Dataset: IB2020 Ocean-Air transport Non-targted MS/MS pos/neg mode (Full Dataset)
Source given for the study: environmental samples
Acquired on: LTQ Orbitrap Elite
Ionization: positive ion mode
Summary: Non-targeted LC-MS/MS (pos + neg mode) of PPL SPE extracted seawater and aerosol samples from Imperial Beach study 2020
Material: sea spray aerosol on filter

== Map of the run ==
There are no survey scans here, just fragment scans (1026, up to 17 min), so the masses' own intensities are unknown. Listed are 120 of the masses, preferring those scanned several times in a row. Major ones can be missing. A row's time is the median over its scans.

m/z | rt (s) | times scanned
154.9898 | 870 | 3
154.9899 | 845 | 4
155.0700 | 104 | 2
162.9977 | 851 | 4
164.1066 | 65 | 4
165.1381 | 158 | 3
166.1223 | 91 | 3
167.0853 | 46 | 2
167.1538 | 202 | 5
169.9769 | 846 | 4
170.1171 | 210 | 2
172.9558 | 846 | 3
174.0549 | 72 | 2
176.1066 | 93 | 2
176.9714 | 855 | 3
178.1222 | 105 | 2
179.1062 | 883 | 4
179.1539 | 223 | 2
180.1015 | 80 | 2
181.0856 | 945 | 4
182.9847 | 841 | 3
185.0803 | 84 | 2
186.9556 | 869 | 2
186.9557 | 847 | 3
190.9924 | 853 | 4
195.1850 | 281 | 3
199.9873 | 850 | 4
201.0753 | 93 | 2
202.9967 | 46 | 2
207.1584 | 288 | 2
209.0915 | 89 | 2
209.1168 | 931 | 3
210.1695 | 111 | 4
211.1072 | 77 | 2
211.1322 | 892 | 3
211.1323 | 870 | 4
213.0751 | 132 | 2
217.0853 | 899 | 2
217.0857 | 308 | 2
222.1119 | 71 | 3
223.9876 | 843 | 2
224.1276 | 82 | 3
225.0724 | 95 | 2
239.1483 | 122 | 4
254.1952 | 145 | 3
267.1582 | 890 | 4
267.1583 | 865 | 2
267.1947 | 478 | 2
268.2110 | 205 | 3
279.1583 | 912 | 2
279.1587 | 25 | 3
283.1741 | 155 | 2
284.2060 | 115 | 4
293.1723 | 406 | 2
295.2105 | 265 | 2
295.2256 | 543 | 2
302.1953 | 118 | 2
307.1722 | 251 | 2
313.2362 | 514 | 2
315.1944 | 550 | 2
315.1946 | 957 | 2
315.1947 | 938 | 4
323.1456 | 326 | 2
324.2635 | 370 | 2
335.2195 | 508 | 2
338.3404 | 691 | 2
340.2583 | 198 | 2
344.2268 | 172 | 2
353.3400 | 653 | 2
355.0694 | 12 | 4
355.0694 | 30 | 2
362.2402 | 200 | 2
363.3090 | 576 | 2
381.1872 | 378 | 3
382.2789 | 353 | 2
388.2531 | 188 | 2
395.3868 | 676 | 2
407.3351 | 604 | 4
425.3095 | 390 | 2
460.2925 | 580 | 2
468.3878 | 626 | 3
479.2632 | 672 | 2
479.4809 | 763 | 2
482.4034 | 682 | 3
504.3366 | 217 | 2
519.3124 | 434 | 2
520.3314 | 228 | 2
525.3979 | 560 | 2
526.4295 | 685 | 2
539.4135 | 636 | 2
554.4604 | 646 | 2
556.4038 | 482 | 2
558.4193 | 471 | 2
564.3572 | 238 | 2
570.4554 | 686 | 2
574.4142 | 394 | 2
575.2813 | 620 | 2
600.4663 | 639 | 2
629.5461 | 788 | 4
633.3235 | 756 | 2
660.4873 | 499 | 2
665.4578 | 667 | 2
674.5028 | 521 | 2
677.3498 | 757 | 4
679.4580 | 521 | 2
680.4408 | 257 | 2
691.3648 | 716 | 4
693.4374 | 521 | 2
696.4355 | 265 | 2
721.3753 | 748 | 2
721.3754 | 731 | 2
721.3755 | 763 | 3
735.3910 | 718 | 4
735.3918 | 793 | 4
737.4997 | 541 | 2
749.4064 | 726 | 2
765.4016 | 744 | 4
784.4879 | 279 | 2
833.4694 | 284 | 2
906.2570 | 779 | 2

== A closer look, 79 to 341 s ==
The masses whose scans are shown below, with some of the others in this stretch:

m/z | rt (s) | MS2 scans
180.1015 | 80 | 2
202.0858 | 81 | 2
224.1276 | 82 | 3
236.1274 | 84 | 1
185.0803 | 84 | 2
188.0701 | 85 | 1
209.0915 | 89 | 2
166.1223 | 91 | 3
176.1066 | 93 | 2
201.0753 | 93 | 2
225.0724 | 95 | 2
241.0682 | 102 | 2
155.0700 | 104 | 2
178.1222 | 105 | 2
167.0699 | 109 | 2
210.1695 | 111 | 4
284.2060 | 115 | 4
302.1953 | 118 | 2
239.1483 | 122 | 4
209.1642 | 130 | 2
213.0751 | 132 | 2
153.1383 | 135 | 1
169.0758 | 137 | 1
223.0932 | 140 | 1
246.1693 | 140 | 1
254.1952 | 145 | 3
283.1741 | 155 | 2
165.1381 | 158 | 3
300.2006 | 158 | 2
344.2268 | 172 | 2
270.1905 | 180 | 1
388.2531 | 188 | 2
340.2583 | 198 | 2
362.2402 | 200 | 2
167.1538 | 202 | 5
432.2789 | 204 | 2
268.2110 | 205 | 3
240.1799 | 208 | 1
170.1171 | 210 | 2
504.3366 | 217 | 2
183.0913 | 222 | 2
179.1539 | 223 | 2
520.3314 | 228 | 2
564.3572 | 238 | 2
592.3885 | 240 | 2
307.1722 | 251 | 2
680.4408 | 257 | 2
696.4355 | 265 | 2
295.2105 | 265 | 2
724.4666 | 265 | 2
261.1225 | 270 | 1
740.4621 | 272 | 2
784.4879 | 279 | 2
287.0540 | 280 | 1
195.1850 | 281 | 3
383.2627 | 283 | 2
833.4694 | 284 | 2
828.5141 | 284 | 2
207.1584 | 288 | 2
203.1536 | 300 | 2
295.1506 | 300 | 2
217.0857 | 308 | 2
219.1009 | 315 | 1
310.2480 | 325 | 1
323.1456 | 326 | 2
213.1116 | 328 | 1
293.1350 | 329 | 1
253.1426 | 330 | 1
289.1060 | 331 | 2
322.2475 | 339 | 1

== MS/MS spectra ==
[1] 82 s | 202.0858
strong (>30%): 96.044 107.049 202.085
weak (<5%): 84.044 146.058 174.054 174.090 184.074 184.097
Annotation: Ion formula probably C12H12NO2+. (p = 0.83).
Possible structures for C12H11NO2 [M+H]+ (probability):
- 1-[(4-hydroxyphenyl)methyl]pyrrole-2-carbaldehyde, O=Cc1cccn1Cc1ccc(O)cc1, p=0.10
- 4-(pyridin-3-yloxymethyl)phenol, Oc1ccc(COc2cccnc2)cc1, p=0.10
- 1-[(4-hydroxyphenyl)methyl]pyridin-4-one, O=c1ccn(Cc2ccc(O)cc2)cc1, p=0.03
- not listed, p=0.77
Annotated peaks:
- m/z 202.085 C12H12NO2+ precursor
- m/z 174.090 C11H12NO+ loss of CO
- m/z 174.054 C10H8NO2+ loss of C2H4
- m/z 107.049 C7H7O+ loss of C5H5NO
- m/z 96.044 C5H6NO+

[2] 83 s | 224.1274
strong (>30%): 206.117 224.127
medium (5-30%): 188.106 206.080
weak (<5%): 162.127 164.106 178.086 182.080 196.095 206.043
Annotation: The ion is C12H18NO3+. (p = 1.00).
Annotated peaks:
- m/z 224.127 C12H18NO3+ precursor
- m/z 206.117 C12H16NO2+ loss of H2O
- m/z 188.106 C12H14NO+ loss of 2 H2O
- m/z 178.086 C10H12NO2+ loss of C2H6O
- m/z 164.106 C10H14NO+ loss of C2H4O2

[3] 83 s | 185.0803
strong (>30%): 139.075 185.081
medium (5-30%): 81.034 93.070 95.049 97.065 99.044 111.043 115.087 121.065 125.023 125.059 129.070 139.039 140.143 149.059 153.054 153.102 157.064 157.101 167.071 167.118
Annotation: Neutral losses: H2O to 167.071, CH2O2 to 139.075, C2H4O2 to 125.059, CH2O2 + H2O to 121.065. Low-mass fragments fit 153.054 C8H9O3+, 139.075 C8H11O2+, 125.059 C7H9O2+, 125.023 C6H5O3+, 121.065 C8H9O+, 111.043 C6H7O2+, 97.065 C6H9O+, 95.049 C6H7O+, 93.070 C7H9+. No formula scored well. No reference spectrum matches.

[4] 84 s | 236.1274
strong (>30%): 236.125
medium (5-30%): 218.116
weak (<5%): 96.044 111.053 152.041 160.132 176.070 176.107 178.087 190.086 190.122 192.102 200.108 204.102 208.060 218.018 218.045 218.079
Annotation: Neutral losses: H2O to 218.116, CH2O2 to 190.122. Formula candidates: C13H18NO3+ 0.92. The first would be C13H17NO3 as [M+H]+. If C13H18NO3+: fragments: 218.116 C13H16NO2+, 204.102 C12H14NO2+, 190.122 C12H16NO+, 190.086 C11H12NO2+, 176.107 C11H14NO+, 176.070 C10H10NO2+. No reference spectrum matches.

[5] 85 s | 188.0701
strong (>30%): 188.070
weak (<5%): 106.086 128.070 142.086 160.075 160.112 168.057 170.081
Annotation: Neutral losses: CO to 160.075. No formula scored well. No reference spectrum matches.

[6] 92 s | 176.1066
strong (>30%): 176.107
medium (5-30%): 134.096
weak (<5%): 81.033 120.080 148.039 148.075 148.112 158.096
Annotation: The ion is C11H14NO+. (p = 1.00).
Annotated peaks:
- m/z 176.107 C11H14NO+ precursor
- m/z 158.096 C11H12N+ loss of H2O
- m/z 148.112 C10H14N+ loss of CO
- m/z 148.075 C9H10NO+ loss of C2H4
- m/z 134.096 C9H12N+ loss of C2H2O
- m/z 120.080 C8H10N+ loss of C3H4O
- m/z 81.033 C5H5O+ loss of C6H9N

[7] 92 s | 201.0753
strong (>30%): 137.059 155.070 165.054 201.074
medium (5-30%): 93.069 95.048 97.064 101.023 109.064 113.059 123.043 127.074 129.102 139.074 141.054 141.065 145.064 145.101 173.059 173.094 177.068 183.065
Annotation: The ion is C9H13O5+. (p = 0.98).
Annotated peaks:
- m/z 201.074 C9H13O5+ precursor
- m/z 183.065 C9H11O4+ loss of H2O
- m/z 165.054 C9H9O3+ loss of 2 H2O
- m/z 155.070 C8H11O3+ loss of CH2O2
- m/z 141.054 C7H9O3+ loss of C2H4O2
- m/z 137.059 C8H9O2+ loss of CH2O2 + H2O
- m/z 127.074 C7H11O2+ loss of C2H2O3
- m/z 123.043 C7H7O2+ loss of C2H6O3
- m/z 113.059 C6H9O2+ loss of C3H4O3
- m/z 109.064 C7H9O+ loss of C2H4O4
- m/z 101.023 C4H5O3+
- m/z 97.064 C6H9O+
- m/z 95.048 C6H7O+
- m/z 93.069 C7H9+

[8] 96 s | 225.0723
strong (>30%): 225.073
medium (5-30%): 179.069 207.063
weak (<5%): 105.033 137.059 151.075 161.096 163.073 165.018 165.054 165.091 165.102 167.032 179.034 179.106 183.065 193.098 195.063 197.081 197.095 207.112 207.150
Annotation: C9H14NaO5+; most likely C9H14O5 as [M+Na]+. No structure assigned. (p = 0.90).
Annotated peaks:
- m/z 225.073 C9H14NaO5+ precursor
- m/z 207.063 C9H12NaO4+ loss of H2O
- m/z 183.065 C9H11O4+
- m/z 165.054 C9H9O3+
- m/z 163.073 C8H12NaO2+ loss of CH2O3
- m/z 151.075 C9H11O2+
- m/z 137.059 C8H9O2+
- m/z 105.033 C7H5O+

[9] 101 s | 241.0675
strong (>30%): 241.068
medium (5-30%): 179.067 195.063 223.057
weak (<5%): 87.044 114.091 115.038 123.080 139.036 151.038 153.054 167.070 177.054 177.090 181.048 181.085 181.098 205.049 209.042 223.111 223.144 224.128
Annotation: C9H14NaO6+; most likely C9H14O6 as [M+Na]+. No structure assigned. (p = 0.92).
Annotated peaks:
- m/z 241.068 C9H14NaO6+ precursor
- m/z 223.057 C9H12NaO5+ loss of H2O
- m/z 181.048 C9H9O4+
- m/z 179.067 C8H12NaO3+ loss of CH2O3
- m/z 167.070 C9H11O3+
- m/z 123.080 C8H11O+
- m/z 115.038 C5H7O3+
- m/z 87.044 C4H7O2+

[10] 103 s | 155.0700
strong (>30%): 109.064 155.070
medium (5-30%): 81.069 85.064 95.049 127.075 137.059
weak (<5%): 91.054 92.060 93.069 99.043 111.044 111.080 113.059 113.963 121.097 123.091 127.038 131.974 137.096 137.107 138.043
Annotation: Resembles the [M+H-H2O]+ spectrum of 3,4-dihydroxyphenylglycol (OCC(O)c1ccc(O)c(O)c1, m/z 153.0546); the precursor differs by +H2. That gives C8H11O3+. The scaffold is a hypothesis.
Annotated peaks:
- m/z 155.070 C8H11O3+ precursor
- m/z 137.059 C8H9O2+ loss of H2O
- m/z 127.075 C7H11O2+ loss of CO
- m/z 113.059 C6H9O2+ loss of C2H2O
- m/z 111.080 C7H11O+ loss of CO2
- m/z 111.044 C6H7O2+ loss of C2H4O
- m/z 109.064 C7H9O+ loss of CH2O2
- m/z 95.049 C6H7O+ loss of C2H4O2
- m/z 93.069 C7H9+ loss of CH2O3
- m/z 85.064 C5H9O+ loss of C3H2O2
- m/z 81.069 C6H9+ loss of C2H2O3

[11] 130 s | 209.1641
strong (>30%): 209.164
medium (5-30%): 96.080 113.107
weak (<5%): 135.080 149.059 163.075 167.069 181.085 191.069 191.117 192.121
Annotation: The ion is C12H21N2O+. This scan alone may not settle the call. (p = 0.97).
Possible structures for C12H20N2O [M+H]+ (probability):
- 1-(3,4,5,6-tetrahydro-2H-azepin-7-yl)azepan-2-one, O=C1CCCCCN1C1=NCCCCC1, p=0.11
- not listed, p=0.89
Annotated peaks:
- m/z 209.164 C12H21N2O+ precursor
- m/z 113.107 C6H13N2+ loss of C6H8O
- m/z 96.080 C6H10N+

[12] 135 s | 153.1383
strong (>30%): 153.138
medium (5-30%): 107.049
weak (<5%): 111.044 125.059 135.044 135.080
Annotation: No formula scored well. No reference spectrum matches.

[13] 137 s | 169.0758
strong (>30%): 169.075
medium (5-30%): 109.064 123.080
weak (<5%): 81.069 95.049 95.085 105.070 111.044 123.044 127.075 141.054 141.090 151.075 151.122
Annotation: Low-mass fragments fit 105.070 C8H9+, 95.085 C7H11+, 81.069 C6H9+. No formula scored well. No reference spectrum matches.

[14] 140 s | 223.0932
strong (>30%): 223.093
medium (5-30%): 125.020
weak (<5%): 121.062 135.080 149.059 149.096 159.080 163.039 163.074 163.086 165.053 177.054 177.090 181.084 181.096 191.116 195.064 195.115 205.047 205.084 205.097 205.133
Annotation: Ion formula probably C10H16NaO4+.

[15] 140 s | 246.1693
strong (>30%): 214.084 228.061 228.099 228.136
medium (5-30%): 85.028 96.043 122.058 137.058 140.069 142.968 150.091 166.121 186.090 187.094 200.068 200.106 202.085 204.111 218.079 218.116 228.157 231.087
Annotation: Ion formula probably C12H24NO4+.

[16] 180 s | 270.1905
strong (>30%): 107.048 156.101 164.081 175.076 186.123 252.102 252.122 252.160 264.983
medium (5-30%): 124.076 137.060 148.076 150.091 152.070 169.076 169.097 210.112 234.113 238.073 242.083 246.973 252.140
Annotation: Ion formula probably C11H28NO6+. This scan alone may not settle the call.

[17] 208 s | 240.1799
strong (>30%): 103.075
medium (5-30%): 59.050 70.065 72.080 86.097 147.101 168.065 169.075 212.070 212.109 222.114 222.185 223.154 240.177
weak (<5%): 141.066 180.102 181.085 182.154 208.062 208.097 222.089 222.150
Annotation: Likely Tetraglyme, COCCOCCOCCOCCOC (C10H22O5, [M+NH4]+). (p = 0.85). Class: Organooxygen compounds.
Possible structures for C10H22O5 [M+NH4]+ (probability):
- Tetraglyme, COCCOCCOCCOCCOC, p=0.85
- not listed, p=0.15
Annotated peaks:
- m/z 240.177 C10H26NO5+ precursor
- m/z 223.154 C10H23O5+ loss of NH3
- m/z 147.101 C7H15O3+ (*CCOCCOCCOC)
- m/z 103.075 C5H11O2+ (*CCOCCOC)
- m/z 59.050 C3H7O+

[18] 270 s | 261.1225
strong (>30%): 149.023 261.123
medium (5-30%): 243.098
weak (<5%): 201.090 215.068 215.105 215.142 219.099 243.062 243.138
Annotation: Ion formula probably C14H17N2O3+. (p = 0.51).
Annotated peaks:
- m/z 261.123 C14H17N2O3+ precursor
- m/z 201.090 C13H13O2+ loss of CH4N2O
- m/z 149.023 C8H5O3+

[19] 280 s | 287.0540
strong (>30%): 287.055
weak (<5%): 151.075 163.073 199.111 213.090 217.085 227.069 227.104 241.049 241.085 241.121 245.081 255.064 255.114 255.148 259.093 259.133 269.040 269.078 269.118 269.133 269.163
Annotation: Neutral losses: CH2O2 to 241.049. No formula scored well. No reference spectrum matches.

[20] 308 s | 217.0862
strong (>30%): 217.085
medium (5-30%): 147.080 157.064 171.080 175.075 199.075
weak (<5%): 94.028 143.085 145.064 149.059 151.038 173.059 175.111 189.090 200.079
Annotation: Neutral losses: H2O to 199.075, C2H2O to 175.075, CH2O2 to 171.080, C2H4O2 to 157.064. No formula scored well. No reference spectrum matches.

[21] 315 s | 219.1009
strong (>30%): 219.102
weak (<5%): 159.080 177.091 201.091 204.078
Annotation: C13H15O3+; most likely C13H14O3 as [M+H]+. No structure assigned. (p = 0.87).
Annotated peaks:
- m/z 219.102 C13H15O3+ precursor
- m/z 204.078 C12H12O3+•
- m/z 201.091 C13H13O2+ loss of H2O
- m/z 177.091 C11H13O2+ loss of C2H2O
- m/z 159.080 C11H11O+ loss of C2H4O2

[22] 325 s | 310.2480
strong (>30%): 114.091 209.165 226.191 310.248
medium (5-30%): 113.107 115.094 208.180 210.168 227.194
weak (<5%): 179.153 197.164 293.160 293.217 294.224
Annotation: C17H32N3O2+; most likely C17H31N3O2 as [M+H]+. No structure assigned. (p = 0.95).
Annotated peaks:
- m/z 310.248 C17H32N3O2+ precursor
- m/z 226.191 C12H24N3O+ loss of C5H8O
- m/z 209.165 C12H21N2O+
- m/z 208.180 C12H22N3+
- m/z 114.091 C6H12NO+
- m/z 113.107 C6H13N2+

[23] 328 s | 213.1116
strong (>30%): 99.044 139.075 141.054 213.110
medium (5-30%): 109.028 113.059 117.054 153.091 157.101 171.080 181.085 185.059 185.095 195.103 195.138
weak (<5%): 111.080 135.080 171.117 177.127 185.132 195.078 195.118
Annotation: The ion is C11H17O4+. (p = 1.00).
Annotated peaks:
- m/z 213.110 C11H17O4+ precursor
- m/z 181.085 C10H13O3+ loss of CH4O
- m/z 153.091 C9H13O2+ loss of C2H4O2
- m/z 141.054 C7H9O3+ loss of C4H8O
- m/z 139.075 C8H11O2+ loss of C3H6O2
- m/z 135.080 C9H11O+ loss of C2H6O3
- m/z 117.054 C5H9O3+ loss of C6H8O
- m/z 113.059 C6H9O2+
- m/z 111.080 C7H11O+
- m/z 109.028 C6H5O2+
- m/z 99.044 C5H7O2+

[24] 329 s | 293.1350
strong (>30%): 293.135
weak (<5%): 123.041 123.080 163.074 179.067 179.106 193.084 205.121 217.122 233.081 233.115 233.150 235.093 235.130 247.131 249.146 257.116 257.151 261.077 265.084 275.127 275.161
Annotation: The ion is C14H22NaO5+. This ion alone may not settle the call. (p = 0.98).
Annotated peaks:
- m/z 293.135 C14H22NaO5+ precursor
- m/z 249.146 C13H22NaO3+ loss of CO2
- m/z 235.130 C12H20NaO3+ loss of C2H2O2
- m/z 235.093 C11H16NaO4+ loss of C3H6O
- m/z 217.122 C14H17O2+
- m/z 205.121 C13H17O2+
- m/z 179.106 C11H15O2+
- m/z 179.067 C8H12NaO3+
- m/z 163.074 C10H11O2+
- m/z 123.080 C8H11O+
- m/z 123.041 C5H8NaO2+

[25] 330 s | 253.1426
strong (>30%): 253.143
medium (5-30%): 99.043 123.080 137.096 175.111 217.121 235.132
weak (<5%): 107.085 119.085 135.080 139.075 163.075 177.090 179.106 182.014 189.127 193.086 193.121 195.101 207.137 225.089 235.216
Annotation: The ion is C14H21O4+. (p = 1.00).
Annotated peaks:
- m/z 253.143 C14H21O4+ precursor
- m/z 235.132 C14H19O3+ loss of H2O
- m/z 217.121 C14H17O2+ loss of 2 H2O
- m/z 207.137 C13H19O2+ loss of CH2O2
- m/z 195.101 C11H15O3+ loss of C3H6O
- m/z 193.121 C12H17O2+ loss of C2H4O2
- m/z 193.086 C11H13O3+ loss of C3H8O
- m/z 189.127 C13H17O+ loss of CH2O2 + H2O
- m/z 179.106 C11H15O2+ loss of C3H6O2
- m/z 177.090 C11H13O2+ loss of C3H8O2
- m/z 175.111 C12H15O+ loss of C2H6O3
- m/z 163.075 C10H11O2+ loss of C4H10O2
- m/z 139.075 C8H11O2+
- m/z 137.096 C9H13O+
- m/z 135.080 C9H11O+
- m/z 123.080 C8H11O+
- m/z 119.085 C9H11+
- m/z 107.085 C8H11+
- m/z 99.043 C5H7O2+

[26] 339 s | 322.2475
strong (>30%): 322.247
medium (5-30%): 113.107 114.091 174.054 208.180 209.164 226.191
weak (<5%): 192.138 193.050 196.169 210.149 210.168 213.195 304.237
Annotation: The ion is C18H32N3O2+. (p = 0.99).
Annotated peaks:
- m/z 322.247 C18H32N3O2+ precursor
- m/z 304.237 C18H30N3O+ loss of H2O
- m/z 226.191 C12H24N3O+ loss of C6H8O
- m/z 213.195 C12H25N2O+
- m/z 210.149 C12H20NO2+
- m/z 209.164 C12H21N2O+
- m/z 208.180 C12H22N3+
- m/z 196.169 C12H22NO+
- m/z 192.138 C12H18NO+
- m/z 174.054 C10H8NO2+
- m/z 114.091 C6H12NO+
- m/z 113.107 C6H13N2+

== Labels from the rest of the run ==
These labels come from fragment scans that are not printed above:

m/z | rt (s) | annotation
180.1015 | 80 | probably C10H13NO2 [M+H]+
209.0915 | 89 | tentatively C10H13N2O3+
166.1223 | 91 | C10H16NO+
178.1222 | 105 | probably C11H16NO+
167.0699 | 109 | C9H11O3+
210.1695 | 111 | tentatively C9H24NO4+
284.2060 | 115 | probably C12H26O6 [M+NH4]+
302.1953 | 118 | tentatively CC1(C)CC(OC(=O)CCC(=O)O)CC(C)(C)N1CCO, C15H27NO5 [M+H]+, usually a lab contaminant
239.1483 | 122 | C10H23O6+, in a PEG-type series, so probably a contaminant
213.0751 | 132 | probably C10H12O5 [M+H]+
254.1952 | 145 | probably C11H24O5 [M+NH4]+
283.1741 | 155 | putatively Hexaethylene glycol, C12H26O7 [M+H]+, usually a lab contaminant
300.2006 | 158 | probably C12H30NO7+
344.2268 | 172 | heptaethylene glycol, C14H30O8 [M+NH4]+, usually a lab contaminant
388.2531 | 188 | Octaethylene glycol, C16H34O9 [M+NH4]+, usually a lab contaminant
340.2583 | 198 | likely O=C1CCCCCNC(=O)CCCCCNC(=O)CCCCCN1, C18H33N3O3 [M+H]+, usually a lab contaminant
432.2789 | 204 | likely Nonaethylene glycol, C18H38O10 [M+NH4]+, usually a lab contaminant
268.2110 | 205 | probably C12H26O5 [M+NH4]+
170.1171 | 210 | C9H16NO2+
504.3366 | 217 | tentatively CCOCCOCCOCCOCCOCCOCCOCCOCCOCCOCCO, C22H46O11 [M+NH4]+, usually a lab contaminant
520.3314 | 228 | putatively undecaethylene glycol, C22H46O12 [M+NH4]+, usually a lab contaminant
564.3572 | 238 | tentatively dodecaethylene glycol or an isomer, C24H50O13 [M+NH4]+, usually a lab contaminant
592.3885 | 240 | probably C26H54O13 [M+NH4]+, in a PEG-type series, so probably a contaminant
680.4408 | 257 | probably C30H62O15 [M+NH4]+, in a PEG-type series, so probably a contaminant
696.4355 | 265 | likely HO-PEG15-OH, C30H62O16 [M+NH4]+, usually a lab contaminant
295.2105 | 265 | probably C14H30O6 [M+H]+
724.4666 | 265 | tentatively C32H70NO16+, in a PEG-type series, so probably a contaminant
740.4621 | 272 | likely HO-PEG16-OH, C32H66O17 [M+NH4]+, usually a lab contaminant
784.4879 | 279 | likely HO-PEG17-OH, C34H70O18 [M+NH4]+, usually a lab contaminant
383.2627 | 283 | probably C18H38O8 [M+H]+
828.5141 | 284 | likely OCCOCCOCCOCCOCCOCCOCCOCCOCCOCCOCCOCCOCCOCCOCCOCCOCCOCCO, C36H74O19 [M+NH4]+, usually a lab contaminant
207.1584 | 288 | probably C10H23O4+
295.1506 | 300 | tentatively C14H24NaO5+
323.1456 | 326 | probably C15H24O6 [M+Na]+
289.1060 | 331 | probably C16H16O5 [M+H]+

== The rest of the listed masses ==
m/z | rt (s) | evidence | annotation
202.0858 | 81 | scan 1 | tentatively C12H12NO2+
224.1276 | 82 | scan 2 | C12H18NO3+
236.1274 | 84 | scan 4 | no label
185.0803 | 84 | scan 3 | no label
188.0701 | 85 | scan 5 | no label
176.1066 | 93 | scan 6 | C11H14NO+
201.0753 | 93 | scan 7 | C9H13O5+
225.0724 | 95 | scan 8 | probably C9H14O5 [M+Na]+
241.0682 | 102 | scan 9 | probably C9H14O6 [M+Na]+
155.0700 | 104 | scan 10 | C8H11O3+
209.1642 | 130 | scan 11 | probably C12H21N2O+
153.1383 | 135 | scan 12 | no label
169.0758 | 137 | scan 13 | no label
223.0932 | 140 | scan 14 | tentatively C10H16NaO4+
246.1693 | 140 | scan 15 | tentatively C12H24NO4+
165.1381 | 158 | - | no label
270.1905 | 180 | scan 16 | tentatively C11H28NO6+
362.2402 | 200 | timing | probably [M+Na]+ of the molecule that gives 340.2583 (likely O=C1CCCCCNC(=O)CCCCCNC(=O)CCCCCN1), usually a lab contaminant
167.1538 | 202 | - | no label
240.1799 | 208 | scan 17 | likely Tetraglyme, C10H22O5 [M+NH4]+, usually a lab contaminant
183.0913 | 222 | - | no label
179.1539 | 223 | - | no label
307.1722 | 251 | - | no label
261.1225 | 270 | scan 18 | tentatively C14H17N2O3+
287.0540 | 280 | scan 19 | no label
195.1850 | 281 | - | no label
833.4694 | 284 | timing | probably [M+Na]+ of the molecule that gives 828.5141 (C36H74O19), usually a lab contaminant
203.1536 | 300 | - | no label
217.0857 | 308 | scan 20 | no label
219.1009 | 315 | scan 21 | probably C13H14O3 [M+H]+
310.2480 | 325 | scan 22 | probably C17H31N3O2 [M+H]+
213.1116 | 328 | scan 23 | C11H17O4+
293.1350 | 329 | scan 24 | probably C14H22NaO5+
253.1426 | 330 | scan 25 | C14H21O4+
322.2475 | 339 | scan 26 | C18H32N3O2+

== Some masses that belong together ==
- At 198 s, 2 masses probably come from one molecule, likely O=C1CCCCCNC(=O)CCCCCNC(=O)CCCCCN1 (C18H33N3O3), usually a lab contaminant: 340.2583 [M+H]+ and 362.2402 [M+Na]+.
- At 284 s, 2 masses probably come from one molecule, likely OCCOCCOCCOCCOCCOCCOCCOCCOCCOCCOCCOCCOCCOCCOCCOCCOCCOCCO (C36H74O19), usually a lab contaminant: 828.5141 [M+NH4]+ and 833.4694 [M+Na]+.